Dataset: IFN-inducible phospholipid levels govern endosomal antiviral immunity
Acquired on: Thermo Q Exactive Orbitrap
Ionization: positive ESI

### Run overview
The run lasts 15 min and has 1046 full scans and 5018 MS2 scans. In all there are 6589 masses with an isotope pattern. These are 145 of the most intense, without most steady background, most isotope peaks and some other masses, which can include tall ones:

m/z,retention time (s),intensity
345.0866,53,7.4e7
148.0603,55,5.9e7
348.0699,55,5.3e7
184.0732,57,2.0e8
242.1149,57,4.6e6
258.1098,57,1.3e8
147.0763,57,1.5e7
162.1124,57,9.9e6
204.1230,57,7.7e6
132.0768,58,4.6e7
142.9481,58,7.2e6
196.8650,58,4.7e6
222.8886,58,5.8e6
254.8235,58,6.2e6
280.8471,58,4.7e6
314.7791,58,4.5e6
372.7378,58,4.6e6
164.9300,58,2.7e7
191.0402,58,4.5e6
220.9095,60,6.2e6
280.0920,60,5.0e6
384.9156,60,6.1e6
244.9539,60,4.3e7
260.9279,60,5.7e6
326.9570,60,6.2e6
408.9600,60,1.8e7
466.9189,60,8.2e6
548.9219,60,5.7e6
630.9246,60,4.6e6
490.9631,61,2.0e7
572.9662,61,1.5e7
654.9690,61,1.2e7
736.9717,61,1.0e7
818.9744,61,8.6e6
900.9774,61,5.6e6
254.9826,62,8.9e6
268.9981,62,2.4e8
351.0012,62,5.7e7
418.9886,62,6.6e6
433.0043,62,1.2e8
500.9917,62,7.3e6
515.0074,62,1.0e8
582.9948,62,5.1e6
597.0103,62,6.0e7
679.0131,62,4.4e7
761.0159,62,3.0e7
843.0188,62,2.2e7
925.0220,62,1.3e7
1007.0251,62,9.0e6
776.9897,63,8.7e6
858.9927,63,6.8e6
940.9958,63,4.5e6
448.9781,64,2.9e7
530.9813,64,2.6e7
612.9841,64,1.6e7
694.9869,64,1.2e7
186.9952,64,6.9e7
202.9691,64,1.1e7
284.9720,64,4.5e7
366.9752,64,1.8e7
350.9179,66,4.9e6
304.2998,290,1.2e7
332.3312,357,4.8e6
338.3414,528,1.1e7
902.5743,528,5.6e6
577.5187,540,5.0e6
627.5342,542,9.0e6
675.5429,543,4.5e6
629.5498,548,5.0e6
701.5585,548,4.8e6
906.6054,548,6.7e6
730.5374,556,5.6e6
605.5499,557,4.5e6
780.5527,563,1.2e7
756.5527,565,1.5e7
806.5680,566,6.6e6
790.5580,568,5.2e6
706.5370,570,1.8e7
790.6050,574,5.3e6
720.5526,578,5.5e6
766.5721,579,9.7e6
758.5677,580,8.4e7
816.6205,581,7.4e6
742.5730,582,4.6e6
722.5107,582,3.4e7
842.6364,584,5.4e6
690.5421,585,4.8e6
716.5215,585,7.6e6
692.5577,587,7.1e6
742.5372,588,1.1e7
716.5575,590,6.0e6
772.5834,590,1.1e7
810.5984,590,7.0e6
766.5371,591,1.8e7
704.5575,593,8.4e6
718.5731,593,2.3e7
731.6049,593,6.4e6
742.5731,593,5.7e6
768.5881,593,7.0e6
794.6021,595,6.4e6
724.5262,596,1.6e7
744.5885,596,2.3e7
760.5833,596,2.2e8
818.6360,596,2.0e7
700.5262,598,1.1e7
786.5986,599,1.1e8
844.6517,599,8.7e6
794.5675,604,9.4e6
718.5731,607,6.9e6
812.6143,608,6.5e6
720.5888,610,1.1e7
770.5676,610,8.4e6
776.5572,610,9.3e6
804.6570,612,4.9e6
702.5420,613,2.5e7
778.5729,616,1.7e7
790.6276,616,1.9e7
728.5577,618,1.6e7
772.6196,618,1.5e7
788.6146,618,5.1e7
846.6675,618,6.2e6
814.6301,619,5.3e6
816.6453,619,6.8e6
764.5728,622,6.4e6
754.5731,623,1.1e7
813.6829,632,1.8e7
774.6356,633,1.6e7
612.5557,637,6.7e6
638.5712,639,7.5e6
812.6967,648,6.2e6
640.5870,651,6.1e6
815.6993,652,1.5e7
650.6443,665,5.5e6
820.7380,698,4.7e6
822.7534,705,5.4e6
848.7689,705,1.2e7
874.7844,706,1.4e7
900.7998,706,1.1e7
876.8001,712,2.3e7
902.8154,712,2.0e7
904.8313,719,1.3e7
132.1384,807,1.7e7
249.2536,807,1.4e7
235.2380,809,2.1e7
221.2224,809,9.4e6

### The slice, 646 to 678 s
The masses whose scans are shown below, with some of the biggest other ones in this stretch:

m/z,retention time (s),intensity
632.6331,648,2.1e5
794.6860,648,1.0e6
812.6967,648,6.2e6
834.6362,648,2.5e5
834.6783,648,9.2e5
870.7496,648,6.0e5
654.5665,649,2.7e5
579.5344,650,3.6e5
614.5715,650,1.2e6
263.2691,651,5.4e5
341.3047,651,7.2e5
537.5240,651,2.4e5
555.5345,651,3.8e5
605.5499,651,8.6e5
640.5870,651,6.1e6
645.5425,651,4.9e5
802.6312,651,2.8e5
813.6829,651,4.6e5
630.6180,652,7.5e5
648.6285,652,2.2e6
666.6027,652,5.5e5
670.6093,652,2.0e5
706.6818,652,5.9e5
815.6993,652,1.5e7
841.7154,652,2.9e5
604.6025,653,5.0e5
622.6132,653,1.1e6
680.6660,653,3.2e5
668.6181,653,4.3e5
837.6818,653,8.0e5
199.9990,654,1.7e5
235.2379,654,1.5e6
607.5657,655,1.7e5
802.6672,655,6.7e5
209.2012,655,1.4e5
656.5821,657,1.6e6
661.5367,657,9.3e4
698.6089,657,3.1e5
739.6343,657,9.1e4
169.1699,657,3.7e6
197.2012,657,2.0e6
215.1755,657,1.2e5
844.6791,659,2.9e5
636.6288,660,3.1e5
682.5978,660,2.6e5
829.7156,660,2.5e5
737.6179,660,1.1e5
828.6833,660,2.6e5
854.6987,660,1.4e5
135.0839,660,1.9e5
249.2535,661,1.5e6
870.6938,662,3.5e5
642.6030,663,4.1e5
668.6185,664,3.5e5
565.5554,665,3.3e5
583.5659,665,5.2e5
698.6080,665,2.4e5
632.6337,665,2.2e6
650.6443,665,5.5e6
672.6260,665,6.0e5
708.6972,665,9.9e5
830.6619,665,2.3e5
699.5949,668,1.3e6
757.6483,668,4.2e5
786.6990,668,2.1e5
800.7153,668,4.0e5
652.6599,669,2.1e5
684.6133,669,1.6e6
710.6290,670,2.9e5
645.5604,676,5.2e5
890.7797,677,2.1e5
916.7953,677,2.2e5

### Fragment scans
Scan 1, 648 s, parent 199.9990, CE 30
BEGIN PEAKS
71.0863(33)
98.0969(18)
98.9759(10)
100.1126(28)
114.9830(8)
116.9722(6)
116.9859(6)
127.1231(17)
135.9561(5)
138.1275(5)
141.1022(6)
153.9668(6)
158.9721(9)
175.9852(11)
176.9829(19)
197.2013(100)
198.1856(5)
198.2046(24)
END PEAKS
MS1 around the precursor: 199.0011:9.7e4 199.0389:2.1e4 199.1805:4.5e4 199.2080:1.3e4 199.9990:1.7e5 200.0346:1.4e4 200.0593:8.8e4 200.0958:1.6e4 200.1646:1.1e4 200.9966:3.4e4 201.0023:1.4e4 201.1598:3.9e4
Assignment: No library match. No confident formula. The spectrum may be mixed.

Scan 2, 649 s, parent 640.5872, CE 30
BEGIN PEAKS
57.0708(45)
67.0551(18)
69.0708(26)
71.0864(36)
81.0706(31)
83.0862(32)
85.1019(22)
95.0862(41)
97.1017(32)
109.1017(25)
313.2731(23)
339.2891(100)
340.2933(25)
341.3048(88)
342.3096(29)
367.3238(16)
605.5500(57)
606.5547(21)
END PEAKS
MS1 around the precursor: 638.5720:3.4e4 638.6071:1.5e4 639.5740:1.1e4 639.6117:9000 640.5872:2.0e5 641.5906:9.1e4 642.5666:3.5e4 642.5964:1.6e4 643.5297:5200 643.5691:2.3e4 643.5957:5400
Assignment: Fragments are those of a diacylglycerol. Mass fits DG 18:0_18:1, C39H74O5, as [M+NH4]+.
Peak assignments:
57.0708 C4H9+
67.0551 C5H7+
69.0708 C5H9+
71.0864 C5H11+
81.0706 C6H9+
83.0862 C6H11+
85.1019 C6H13+
95.0862 C7H11+
97.1017 C7H13+
109.1017 C8H13+
341.3048 C21H41O3+
367.3238 C23H43O3+
605.5500 C39H73O4+ loss of H2O + NH3

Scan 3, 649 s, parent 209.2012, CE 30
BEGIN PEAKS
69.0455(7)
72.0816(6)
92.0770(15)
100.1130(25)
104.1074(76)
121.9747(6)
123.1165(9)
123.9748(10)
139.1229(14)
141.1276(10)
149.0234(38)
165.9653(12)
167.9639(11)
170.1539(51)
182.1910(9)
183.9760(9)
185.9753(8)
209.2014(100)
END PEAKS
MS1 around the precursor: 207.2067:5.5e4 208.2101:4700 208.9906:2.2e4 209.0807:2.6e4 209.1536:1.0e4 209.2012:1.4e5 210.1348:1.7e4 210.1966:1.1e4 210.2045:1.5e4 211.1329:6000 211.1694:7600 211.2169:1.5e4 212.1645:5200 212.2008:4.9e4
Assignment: Best ion formula, uncertain: C13H25N2+. The call may need more than this one scan. Some main peaks are unassigned, so the spectrum may be mixed.

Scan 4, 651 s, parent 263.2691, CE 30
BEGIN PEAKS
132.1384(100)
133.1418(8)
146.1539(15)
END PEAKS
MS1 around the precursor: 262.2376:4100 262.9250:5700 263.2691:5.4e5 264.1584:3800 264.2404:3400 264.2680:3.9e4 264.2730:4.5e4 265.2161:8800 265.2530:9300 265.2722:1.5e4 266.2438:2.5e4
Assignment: Likely formula C7H17NO ([2M+H]+, ion C14H35N2O2+). This ion alone may not settle the call.
Peak assignments:
132.1384 C7H18NO+
146.1539 C8H20NO+

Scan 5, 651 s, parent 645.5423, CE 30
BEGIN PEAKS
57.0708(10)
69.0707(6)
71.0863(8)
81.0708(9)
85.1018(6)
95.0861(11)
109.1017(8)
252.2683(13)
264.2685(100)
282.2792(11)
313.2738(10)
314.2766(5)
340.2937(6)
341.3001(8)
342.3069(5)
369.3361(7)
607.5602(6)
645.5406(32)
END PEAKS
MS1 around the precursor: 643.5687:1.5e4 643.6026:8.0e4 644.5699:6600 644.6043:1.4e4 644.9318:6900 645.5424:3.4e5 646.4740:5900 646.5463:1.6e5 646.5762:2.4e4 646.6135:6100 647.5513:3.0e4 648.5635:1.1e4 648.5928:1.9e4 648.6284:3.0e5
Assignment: Elutes with scan 2, and together they fit one molecule, C39H74O5, as [M+NH4]+ there and [M+Na]+ here. The ion is then C39H74NaO5+.

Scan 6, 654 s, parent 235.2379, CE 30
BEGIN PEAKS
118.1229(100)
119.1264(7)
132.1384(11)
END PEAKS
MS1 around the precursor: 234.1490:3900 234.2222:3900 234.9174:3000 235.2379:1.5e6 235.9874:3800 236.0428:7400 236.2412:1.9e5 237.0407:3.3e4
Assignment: Best ion formula, uncertain: C12H31N2O2+. The call may need more than this one scan.
Peak assignments:
118.1229 C6H16NO+
132.1384 C7H18NO+

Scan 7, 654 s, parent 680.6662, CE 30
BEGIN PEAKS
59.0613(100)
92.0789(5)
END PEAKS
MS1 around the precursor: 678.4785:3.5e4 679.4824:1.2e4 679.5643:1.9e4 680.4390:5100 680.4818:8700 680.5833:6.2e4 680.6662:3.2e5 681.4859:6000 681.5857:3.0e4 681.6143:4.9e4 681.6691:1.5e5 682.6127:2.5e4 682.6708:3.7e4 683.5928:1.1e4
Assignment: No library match. Formula candidates: C42H86N3O3+ 0.80. Top candidate: [M+H]+ of C42H85N3O3. Fragments with one fitting formula: 59.0613 C2H7N2+.

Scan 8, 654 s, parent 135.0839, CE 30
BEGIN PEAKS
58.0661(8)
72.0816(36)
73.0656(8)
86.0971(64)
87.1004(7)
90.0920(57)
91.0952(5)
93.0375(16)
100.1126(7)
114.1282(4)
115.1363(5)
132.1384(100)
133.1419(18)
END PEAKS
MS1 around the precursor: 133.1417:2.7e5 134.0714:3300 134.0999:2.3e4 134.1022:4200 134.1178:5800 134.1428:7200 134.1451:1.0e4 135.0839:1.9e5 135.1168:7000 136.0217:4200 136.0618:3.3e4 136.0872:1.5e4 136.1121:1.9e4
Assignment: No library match. No confident formula. Mass differences fit C3H6 to 93.0375. Fragments with one fitting formula: 73.0656 C4H9O+, 72.0816 C4H10N+, 58.0661 C3H8N+.

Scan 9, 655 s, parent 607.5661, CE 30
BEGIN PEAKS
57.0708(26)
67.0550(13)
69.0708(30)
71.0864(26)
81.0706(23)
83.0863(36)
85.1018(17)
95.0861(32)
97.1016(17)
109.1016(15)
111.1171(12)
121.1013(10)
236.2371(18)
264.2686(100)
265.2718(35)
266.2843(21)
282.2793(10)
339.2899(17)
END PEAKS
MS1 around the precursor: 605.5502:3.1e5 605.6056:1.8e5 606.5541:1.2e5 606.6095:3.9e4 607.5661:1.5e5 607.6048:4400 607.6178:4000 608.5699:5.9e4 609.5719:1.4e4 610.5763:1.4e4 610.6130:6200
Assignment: Best ion formula, uncertain: C39H75O4+. This scan alone may not settle the call.
Peak assignments:
57.0708 C4H9+
67.0550 C5H7+
69.0708 C5H9+
71.0864 C5H11+
81.0706 C6H9+
83.0863 C6H11+
85.1018 C6H13+
95.0861 C7H11+
97.1016 C7H13+
109.1016 C8H13+
111.1171 C8H15+
121.1013 C9H13+
339.2899 C21H39O3+

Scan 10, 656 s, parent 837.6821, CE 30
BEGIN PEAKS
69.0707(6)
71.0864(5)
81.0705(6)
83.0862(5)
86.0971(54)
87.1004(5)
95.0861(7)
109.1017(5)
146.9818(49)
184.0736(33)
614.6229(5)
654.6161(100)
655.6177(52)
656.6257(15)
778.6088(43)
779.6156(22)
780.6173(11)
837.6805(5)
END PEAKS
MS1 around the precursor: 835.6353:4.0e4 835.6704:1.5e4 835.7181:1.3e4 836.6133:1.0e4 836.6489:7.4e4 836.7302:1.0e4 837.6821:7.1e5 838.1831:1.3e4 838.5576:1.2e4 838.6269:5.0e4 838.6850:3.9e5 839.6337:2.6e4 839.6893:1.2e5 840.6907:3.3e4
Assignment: Likely formula C47H95N2O6P ([M+Na]+, ion C47H95N2NaO6P+).
Peak assignments:
69.0707 C5H9+
71.0864 C5H11+
81.0705 C6H9+
83.0862 C6H11+
86.0971 C5H12N+
95.0861 C7H11+
109.1017 C8H13+
146.9818 C2H5NaO4P+
614.6229 C40H81NNaO+
654.6161 C42H81NNaO2+
778.6088 C44H86NNaO6P+ loss of C3H9N
837.6805 C47H95N2NaO6P+ precursor

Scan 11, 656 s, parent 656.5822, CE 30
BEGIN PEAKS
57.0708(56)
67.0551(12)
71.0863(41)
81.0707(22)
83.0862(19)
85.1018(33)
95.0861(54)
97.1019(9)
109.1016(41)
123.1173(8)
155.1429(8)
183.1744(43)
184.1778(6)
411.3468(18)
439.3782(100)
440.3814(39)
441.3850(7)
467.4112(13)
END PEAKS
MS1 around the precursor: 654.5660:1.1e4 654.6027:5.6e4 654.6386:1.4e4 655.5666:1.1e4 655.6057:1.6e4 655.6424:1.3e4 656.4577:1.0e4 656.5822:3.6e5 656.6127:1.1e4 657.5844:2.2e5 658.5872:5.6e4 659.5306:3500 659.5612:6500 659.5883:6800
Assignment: triacylglycerol; TG 36:0; C39H74O6; [M+NH4]+.
Peak assignments:
57.0708 C4H9+
67.0551 C5H7+
71.0863 C5H11+
81.0707 C6H9+
83.0862 C6H11+
85.1018 C6H13+
95.0861 C7H11+
97.1019 C7H13+
109.1016 C8H13+
123.1173 C9H15+
155.1429 C10H19O+
183.1744 C12H23O+
411.3468 C25H47O4+
439.3782 C27H51O4+
467.4112 C29H55O4+

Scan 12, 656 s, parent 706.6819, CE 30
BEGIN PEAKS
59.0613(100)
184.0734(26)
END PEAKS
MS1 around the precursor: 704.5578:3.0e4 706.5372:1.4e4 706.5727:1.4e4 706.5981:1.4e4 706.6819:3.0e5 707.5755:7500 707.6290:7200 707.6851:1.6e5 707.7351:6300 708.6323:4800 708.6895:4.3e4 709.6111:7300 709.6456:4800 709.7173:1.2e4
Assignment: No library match. Formula candidates: C44H88N3O3+ 0.47. Fragments with one fitting formula: 59.0613 C2H7N2+.

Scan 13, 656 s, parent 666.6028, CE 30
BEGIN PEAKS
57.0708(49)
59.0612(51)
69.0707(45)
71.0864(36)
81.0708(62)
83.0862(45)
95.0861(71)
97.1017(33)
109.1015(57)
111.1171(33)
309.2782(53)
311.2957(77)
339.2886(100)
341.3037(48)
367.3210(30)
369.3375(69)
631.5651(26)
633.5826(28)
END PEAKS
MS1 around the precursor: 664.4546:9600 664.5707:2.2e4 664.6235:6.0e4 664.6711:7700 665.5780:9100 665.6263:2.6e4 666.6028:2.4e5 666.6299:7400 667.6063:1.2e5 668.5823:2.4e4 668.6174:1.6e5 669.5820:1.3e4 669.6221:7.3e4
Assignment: The ion is C41H80NO5+.
Peak assignments:
57.0708 C4H9+
69.0707 C5H9+
71.0864 C5H11+
81.0708 C6H9+
83.0862 C6H11+
95.0861 C7H11+
97.1017 C7H13+
109.1015 C8H13+
111.1171 C8H15+
311.2957 C20H39O2+
367.3210 C23H43O3+
369.3375 C23H45O3+

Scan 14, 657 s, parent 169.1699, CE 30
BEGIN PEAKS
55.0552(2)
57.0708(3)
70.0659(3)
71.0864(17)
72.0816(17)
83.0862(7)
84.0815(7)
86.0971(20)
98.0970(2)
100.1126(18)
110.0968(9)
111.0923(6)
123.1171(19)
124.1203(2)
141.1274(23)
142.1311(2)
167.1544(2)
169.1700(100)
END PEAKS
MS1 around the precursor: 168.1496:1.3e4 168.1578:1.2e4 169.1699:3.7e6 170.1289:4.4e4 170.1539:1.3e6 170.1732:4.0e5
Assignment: Best ion formula, uncertain: C10H21N2+.
Peak assignments:
55.0552 C4H7+
57.0708 C4H9+
70.0659 C4H8N+ loss of C6H13N
71.0864 C5H11+ loss of C5H10N2
72.0816 C4H10N+ loss of C6H11N
83.0862 C6H11+ loss of C4H10N2
84.0815 C5H10N+ loss of C5H11N
86.0971 C5H12N+ loss of C5H9N
98.0970 C6H12N+ loss of C4H9N
100.1126 C6H14N+ loss of C4H7N
110.0968 C7H12N+ loss of C3H9N
111.0923 C6H11N2+ loss of C4H10
123.1171 C9H15+ loss of CH6N2
169.1700 C10H21N2+ precursor

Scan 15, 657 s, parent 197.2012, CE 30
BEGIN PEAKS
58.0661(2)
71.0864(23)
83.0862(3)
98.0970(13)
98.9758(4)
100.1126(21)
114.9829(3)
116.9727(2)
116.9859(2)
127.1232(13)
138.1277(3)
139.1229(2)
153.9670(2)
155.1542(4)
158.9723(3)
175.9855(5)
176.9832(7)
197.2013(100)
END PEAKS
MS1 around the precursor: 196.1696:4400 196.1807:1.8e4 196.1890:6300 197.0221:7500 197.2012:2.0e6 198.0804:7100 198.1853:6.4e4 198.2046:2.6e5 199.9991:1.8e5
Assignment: Likely formula C12H24N2 ([M+H]+, ion C12H25N2+).
Peak assignments:
58.0661 C3H8N+
71.0864 C5H11+
83.0862 C6H11+
98.0970 C6H12N+ loss of C6H13N
100.1126 C6H14N+ loss of C6H11N
127.1232 C7H15N2+ loss of C5H10
138.1277 C9H16N+ loss of C3H9N
139.1229 C8H15N2+ loss of C4H10
155.1542 C9H19N2+ loss of C3H6
197.2013 C12H25N2+ precursor

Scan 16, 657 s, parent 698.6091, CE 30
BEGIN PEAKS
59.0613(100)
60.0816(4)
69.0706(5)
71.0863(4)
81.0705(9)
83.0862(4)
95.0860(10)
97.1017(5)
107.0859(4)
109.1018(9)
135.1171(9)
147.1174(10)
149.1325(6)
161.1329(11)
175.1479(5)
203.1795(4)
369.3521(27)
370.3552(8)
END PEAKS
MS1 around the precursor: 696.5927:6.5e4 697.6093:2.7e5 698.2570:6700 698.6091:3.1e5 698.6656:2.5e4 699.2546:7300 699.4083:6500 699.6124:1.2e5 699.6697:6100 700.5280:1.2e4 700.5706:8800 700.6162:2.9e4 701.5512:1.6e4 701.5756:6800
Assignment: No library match. No confident formula. Fragments with one fitting formula: 161.1329 C12H17+, 149.1325 C11H17+, 147.1174 C11H15+, 135.1171 C10H15+, 109.1018 C8H13+, 97.1017 C7H13+, 95.0860 C7H11+, 81.0705 C6H9+, 69.0706 C5H9+, 59.0613 C2H7N2+.

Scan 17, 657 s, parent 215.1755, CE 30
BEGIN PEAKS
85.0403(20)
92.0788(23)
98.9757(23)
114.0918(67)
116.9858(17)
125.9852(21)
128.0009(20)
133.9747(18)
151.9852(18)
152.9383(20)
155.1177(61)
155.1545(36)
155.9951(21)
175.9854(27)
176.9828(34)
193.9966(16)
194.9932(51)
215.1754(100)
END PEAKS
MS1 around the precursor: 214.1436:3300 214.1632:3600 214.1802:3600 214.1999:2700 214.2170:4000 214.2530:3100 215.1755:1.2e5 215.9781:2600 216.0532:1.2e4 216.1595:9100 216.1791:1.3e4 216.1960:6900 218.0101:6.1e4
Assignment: The ion is C11H23N2O2+. This scan alone may not settle the call.

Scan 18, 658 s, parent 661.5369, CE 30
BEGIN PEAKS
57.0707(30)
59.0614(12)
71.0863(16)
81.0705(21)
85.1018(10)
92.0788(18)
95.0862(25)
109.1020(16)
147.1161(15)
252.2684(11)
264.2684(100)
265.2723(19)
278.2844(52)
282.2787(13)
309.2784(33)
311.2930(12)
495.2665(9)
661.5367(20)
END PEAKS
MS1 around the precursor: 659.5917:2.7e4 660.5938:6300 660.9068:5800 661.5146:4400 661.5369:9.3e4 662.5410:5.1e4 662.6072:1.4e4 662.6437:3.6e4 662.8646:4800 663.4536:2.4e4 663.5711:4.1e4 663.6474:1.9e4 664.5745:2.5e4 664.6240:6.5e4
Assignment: Appears at about the same time as scan 11, and together they fit one molecule, C39H74O6, as [M+NH4]+ there and [M+Na]+ here. The ion is then C39H74NaO6+.

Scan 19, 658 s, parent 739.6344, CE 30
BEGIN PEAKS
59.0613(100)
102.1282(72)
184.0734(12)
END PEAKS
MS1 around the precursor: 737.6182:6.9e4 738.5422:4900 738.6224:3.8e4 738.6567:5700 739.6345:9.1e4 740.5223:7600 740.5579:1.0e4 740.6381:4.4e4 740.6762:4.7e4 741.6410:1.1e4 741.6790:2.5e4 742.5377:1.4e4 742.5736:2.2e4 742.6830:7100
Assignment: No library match. Formula candidates: C47H83N2O4+ 0.47. Fragments with one fitting formula: 102.1282 C6H16N+, 59.0613 C2H7N2+.

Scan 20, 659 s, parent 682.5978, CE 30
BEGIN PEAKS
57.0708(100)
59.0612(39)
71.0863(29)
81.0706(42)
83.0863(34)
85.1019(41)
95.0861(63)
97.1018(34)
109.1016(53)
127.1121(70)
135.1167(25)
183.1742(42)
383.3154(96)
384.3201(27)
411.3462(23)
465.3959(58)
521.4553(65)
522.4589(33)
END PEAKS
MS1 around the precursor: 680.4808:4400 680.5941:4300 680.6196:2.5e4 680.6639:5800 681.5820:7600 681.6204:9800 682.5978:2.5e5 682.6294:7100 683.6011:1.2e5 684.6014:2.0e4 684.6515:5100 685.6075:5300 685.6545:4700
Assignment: Lipid: TG 38:1 (C41H76O6, [M+NH4]+).
Peak assignments:
57.0708 C4H9+
71.0863 C5H11+
81.0706 C6H9+
83.0863 C6H11+
85.1019 C6H13+
95.0861 C7H11+
97.1018 C7H13+
109.1016 C8H13+
127.1121 C8H15O+
135.1167 C10H15+
183.1742 C12H23O+
383.3154 C23H43O4+
465.3959 C29H53O4+

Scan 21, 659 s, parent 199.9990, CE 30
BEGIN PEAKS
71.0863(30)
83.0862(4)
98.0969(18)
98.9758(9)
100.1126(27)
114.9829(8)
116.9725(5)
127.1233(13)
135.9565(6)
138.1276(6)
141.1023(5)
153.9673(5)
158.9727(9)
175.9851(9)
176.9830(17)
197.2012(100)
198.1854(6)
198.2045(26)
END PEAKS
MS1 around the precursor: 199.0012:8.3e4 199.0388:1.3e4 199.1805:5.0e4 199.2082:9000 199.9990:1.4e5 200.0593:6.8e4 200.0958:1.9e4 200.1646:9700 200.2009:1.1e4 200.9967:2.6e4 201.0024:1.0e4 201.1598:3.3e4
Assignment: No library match. No confident formula. The spectrum may be mixed.

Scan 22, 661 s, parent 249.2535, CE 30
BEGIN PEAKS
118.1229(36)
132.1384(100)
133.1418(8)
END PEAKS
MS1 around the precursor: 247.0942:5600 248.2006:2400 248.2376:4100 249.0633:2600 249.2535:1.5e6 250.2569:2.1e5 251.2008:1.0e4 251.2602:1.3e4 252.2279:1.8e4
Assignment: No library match. No confident formula. Fragments with one fitting formula: 132.1384 C7H18NO+, 118.1229 C6H16NO+.

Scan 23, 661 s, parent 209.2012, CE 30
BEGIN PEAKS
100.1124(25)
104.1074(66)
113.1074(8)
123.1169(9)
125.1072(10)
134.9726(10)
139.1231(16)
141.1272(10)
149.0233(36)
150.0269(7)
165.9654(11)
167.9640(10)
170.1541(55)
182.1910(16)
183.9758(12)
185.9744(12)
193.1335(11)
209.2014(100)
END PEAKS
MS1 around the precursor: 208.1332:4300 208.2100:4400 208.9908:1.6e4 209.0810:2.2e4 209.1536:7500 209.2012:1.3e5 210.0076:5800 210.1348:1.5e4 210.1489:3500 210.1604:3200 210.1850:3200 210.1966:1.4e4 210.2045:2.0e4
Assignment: Best ion formula, uncertain: C13H25N2+. The call may need more than this one scan. Some main peaks are unassigned, so the spectrum may be mixed.

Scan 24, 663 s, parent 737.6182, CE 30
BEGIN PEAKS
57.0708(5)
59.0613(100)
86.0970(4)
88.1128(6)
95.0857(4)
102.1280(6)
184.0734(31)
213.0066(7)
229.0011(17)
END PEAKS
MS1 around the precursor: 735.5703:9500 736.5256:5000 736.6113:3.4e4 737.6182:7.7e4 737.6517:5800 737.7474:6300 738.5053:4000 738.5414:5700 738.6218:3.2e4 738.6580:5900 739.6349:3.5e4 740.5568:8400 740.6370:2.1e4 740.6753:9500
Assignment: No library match. Formula candidates: C40H86N2O7P+ 0.31. Fragments with one fitting formula: 102.1280 C6H16N+, 88.1128 C5H14N+, 59.0613 C2H7N2+.

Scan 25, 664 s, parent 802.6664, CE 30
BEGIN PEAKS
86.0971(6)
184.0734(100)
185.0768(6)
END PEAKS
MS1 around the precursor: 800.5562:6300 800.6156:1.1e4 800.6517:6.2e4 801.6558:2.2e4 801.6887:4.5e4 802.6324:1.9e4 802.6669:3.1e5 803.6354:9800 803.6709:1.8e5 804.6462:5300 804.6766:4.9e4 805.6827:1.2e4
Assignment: ether phosphatidylcholine; PC O-38:1; C46H92NO7P; [M+H]+.
Peak assignments:
86.0971 C5H12N+
184.0734 C5H15NO4P+

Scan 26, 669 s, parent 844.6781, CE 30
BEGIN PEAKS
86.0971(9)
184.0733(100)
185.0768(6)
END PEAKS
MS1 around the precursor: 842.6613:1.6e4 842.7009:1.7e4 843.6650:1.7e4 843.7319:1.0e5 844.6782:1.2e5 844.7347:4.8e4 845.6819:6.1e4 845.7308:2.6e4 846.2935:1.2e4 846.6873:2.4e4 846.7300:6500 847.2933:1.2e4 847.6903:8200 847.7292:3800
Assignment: Fragments are those of a phosphatidylcholine. Mass fits PC 40:1, C48H94NO8P, as [M+H]+.
Peak assignments:
86.0971 C5H12N+
184.0733 C5H15NO4P+

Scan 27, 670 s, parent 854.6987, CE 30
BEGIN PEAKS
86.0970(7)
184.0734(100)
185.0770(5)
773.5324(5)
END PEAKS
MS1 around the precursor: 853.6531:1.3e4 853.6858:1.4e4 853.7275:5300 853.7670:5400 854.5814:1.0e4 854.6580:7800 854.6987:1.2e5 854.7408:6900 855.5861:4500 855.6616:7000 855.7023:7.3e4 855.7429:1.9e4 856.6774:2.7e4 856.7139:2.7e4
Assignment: Lipid: PC O-42:3 (C50H96NO7P, [M+H]+).
Peak assignments:
86.0970 C5H12N+
184.0734 C5H15NO4P+

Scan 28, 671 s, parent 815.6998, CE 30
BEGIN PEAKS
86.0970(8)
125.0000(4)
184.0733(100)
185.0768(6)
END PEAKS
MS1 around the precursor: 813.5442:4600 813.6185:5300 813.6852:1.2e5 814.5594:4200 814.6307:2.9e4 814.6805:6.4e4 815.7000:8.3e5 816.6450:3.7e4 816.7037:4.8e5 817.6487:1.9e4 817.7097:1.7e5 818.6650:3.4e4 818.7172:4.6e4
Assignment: This mass peaks at the same time as that of scan 10, and together they fit one molecule, C47H95N2O6P, as [M+Na]+ there and [M+H]+ here. [M+H]+ of SM 42:1;O2, C47H95N2O6P (rule-based lipid annotation). Only the total of carbons and double bonds is known.
Peak assignments:
86.0970 C5H12N+
125.0000 C2H6O4P+
184.0733 C5H15NO4P+

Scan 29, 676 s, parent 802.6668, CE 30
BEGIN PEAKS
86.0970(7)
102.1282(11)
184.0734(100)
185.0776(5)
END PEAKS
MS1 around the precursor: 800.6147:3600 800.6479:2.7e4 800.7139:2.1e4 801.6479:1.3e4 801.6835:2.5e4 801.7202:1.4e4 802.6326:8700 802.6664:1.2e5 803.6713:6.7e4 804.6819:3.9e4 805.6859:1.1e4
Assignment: [M+H]+ of PC O-38:1, C46H92NO7P (rule-based lipid annotation).
Peak assignments:
86.0970 C5H12N+
102.1282 C6H16N+
184.0734 C5H15NO4P+

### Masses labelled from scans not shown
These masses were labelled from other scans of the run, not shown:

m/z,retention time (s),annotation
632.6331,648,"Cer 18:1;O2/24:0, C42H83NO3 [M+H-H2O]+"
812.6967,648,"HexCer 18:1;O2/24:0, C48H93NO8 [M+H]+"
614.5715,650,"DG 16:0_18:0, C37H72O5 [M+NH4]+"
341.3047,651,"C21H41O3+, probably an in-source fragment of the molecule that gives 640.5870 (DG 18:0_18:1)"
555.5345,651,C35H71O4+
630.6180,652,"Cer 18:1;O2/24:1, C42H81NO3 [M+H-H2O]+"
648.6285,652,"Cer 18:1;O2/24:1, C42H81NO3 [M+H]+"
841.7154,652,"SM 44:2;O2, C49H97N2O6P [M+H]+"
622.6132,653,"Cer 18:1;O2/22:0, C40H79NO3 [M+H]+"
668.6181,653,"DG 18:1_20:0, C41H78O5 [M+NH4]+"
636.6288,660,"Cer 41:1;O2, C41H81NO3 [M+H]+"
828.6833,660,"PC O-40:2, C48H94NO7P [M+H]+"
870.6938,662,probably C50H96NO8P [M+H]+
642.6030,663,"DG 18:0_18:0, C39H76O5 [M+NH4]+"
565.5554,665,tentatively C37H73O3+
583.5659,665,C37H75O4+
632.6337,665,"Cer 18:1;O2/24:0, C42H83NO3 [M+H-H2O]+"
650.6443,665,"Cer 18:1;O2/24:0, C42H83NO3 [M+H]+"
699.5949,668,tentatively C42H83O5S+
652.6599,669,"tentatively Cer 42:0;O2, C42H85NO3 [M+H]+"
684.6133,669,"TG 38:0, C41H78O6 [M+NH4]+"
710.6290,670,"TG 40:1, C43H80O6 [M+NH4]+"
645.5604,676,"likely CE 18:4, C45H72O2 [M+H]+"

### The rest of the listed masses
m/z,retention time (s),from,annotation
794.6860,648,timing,probably [M+H-H2O]+ of the molecule that gives 812.6967 (HexCer 18:1;O2/24:0)
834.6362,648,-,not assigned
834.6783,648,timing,probably [M+Na]+ of the molecule that gives 812.6967 (HexCer 18:1;O2/24:0)
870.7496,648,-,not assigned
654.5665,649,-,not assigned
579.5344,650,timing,probably [M+H-H2O]+ of the molecule that gives 614.5715 (DG 16:0_18:0)
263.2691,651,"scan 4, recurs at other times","probably C7H17NO [2M+H]+ (perhaps background, or a peak's tail)"
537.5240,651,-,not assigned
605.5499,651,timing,probably [M+H-H2O]+ of the molecule that gives 640.5870 (DG 18:0_18:1)
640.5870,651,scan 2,"DG 18:0_18:1, C39H74O5 [M+NH4]+"
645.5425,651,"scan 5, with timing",probably [M+Na]+ of the molecule that gives 640.5870 (DG 18:0_18:1)
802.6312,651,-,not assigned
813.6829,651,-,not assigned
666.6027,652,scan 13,C41H80NO5+
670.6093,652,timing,probably [M+Na]+ of the molecule that gives 648.6285 (Cer 18:1;O2/24:1)
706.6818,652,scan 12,not assigned
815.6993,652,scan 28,"SM 42:1;O2, C47H95N2O6P [M+H]+"
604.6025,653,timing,probably [M+H-H2O]+ of the molecule that gives 622.6132 (Cer 18:1;O2/22:0)
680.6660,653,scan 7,not assigned
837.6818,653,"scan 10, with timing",probably [M+Na]+ of the molecule that gives 815.6993 (SM 42:1;O2)
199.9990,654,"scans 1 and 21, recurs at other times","not assigned (perhaps background, or a peak's tail)"
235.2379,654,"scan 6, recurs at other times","tentatively C12H31N2O2+ (perhaps background, or a peak's tail)"
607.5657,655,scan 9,tentatively C39H75O4+
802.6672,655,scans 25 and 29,"PC O-38:1, C46H92NO7P [M+H]+"
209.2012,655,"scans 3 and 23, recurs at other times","tentatively C13H25N2+ (the spectrum may be mixed) (perhaps background, or a peak's tail)"
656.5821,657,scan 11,"TG 36:0, C39H74O6 [M+NH4]+"
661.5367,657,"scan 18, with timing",probably [M+Na]+ of the molecule that gives 656.5821 (TG 36:0)
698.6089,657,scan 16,not assigned
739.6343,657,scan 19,not assigned
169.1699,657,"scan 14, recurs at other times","tentatively C10H21N2+ (perhaps background, or a peak's tail)"
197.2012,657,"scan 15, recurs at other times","probably C12H24N2 [M+H]+ (perhaps background, or a peak's tail)"
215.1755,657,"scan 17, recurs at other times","probably C11H23N2O2+ (perhaps background, or a peak's tail)"
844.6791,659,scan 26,"PC 40:1, C48H94NO8P [M+H]+"
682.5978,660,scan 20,"TG 38:1, C41H76O6 [M+NH4]+"
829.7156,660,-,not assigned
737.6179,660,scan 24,not assigned
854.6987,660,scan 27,"PC O-42:3, C50H96NO7P [M+H]+"
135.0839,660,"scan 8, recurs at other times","not assigned (perhaps background, or a peak's tail)"
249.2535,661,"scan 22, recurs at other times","not assigned (perhaps background, or a peak's tail)"
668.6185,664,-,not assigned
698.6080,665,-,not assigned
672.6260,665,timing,probably [M+Na]+ of the molecule that gives 650.6443 (Cer 18:1;O2/24:0)
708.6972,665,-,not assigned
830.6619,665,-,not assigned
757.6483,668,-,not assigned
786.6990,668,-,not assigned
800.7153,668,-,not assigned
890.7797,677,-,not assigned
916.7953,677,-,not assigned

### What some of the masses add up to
- At 648 s, 3 masses probably come from one molecule, HexCer 18:1;O2/24:0 (C48H93NO8): 812.6967 [M+H]+, 834.6783 [M+Na]+ and 794.6860 [M+H-H2O]+.
- At 650 s, 2 masses probably come from one molecule, DG 16:0_18:0 (C37H72O5): 614.5715 [M+NH4]+ and 579.5344 [M+H-H2O]+.
- At 651 s, 4 masses probably come from one molecule, DG 18:0_18:1 (C39H74O5): 640.5870 [M+NH4]+, 645.5425 [M+Na]+, 605.5499 [M+H-H2O]+ and 341.3047 fragment.
- At 652 s, 2 masses probably come from one molecule, SM 42:1;O2 (C47H95N2O6P): 815.6993 [M+H]+ and 837.6818 [M+Na]+.
- At 652 s, 2 masses probably come from one molecule, Cer 18:1;O2/24:1 (C42H81NO3): 648.6285 [M+H]+ and 670.6093 [M+Na]+.
- At 653 s, 2 masses probably come from one molecule, Cer 18:1;O2/22:0 (C40H79NO3): 622.6132 [M+H]+ and 604.6025 [M+H-H2O]+.
- At 657 s, 2 masses probably come from one molecule, TG 36:0 (C39H74O6): 656.5821 [M+NH4]+ and 661.5367 [M+Na]+.
- At 665 s, 2 masses probably come from one molecule, Cer 18:1;O2/24:0 (C42H83NO3): 650.6443 [M+H]+ and 672.6260 [M+Na]+.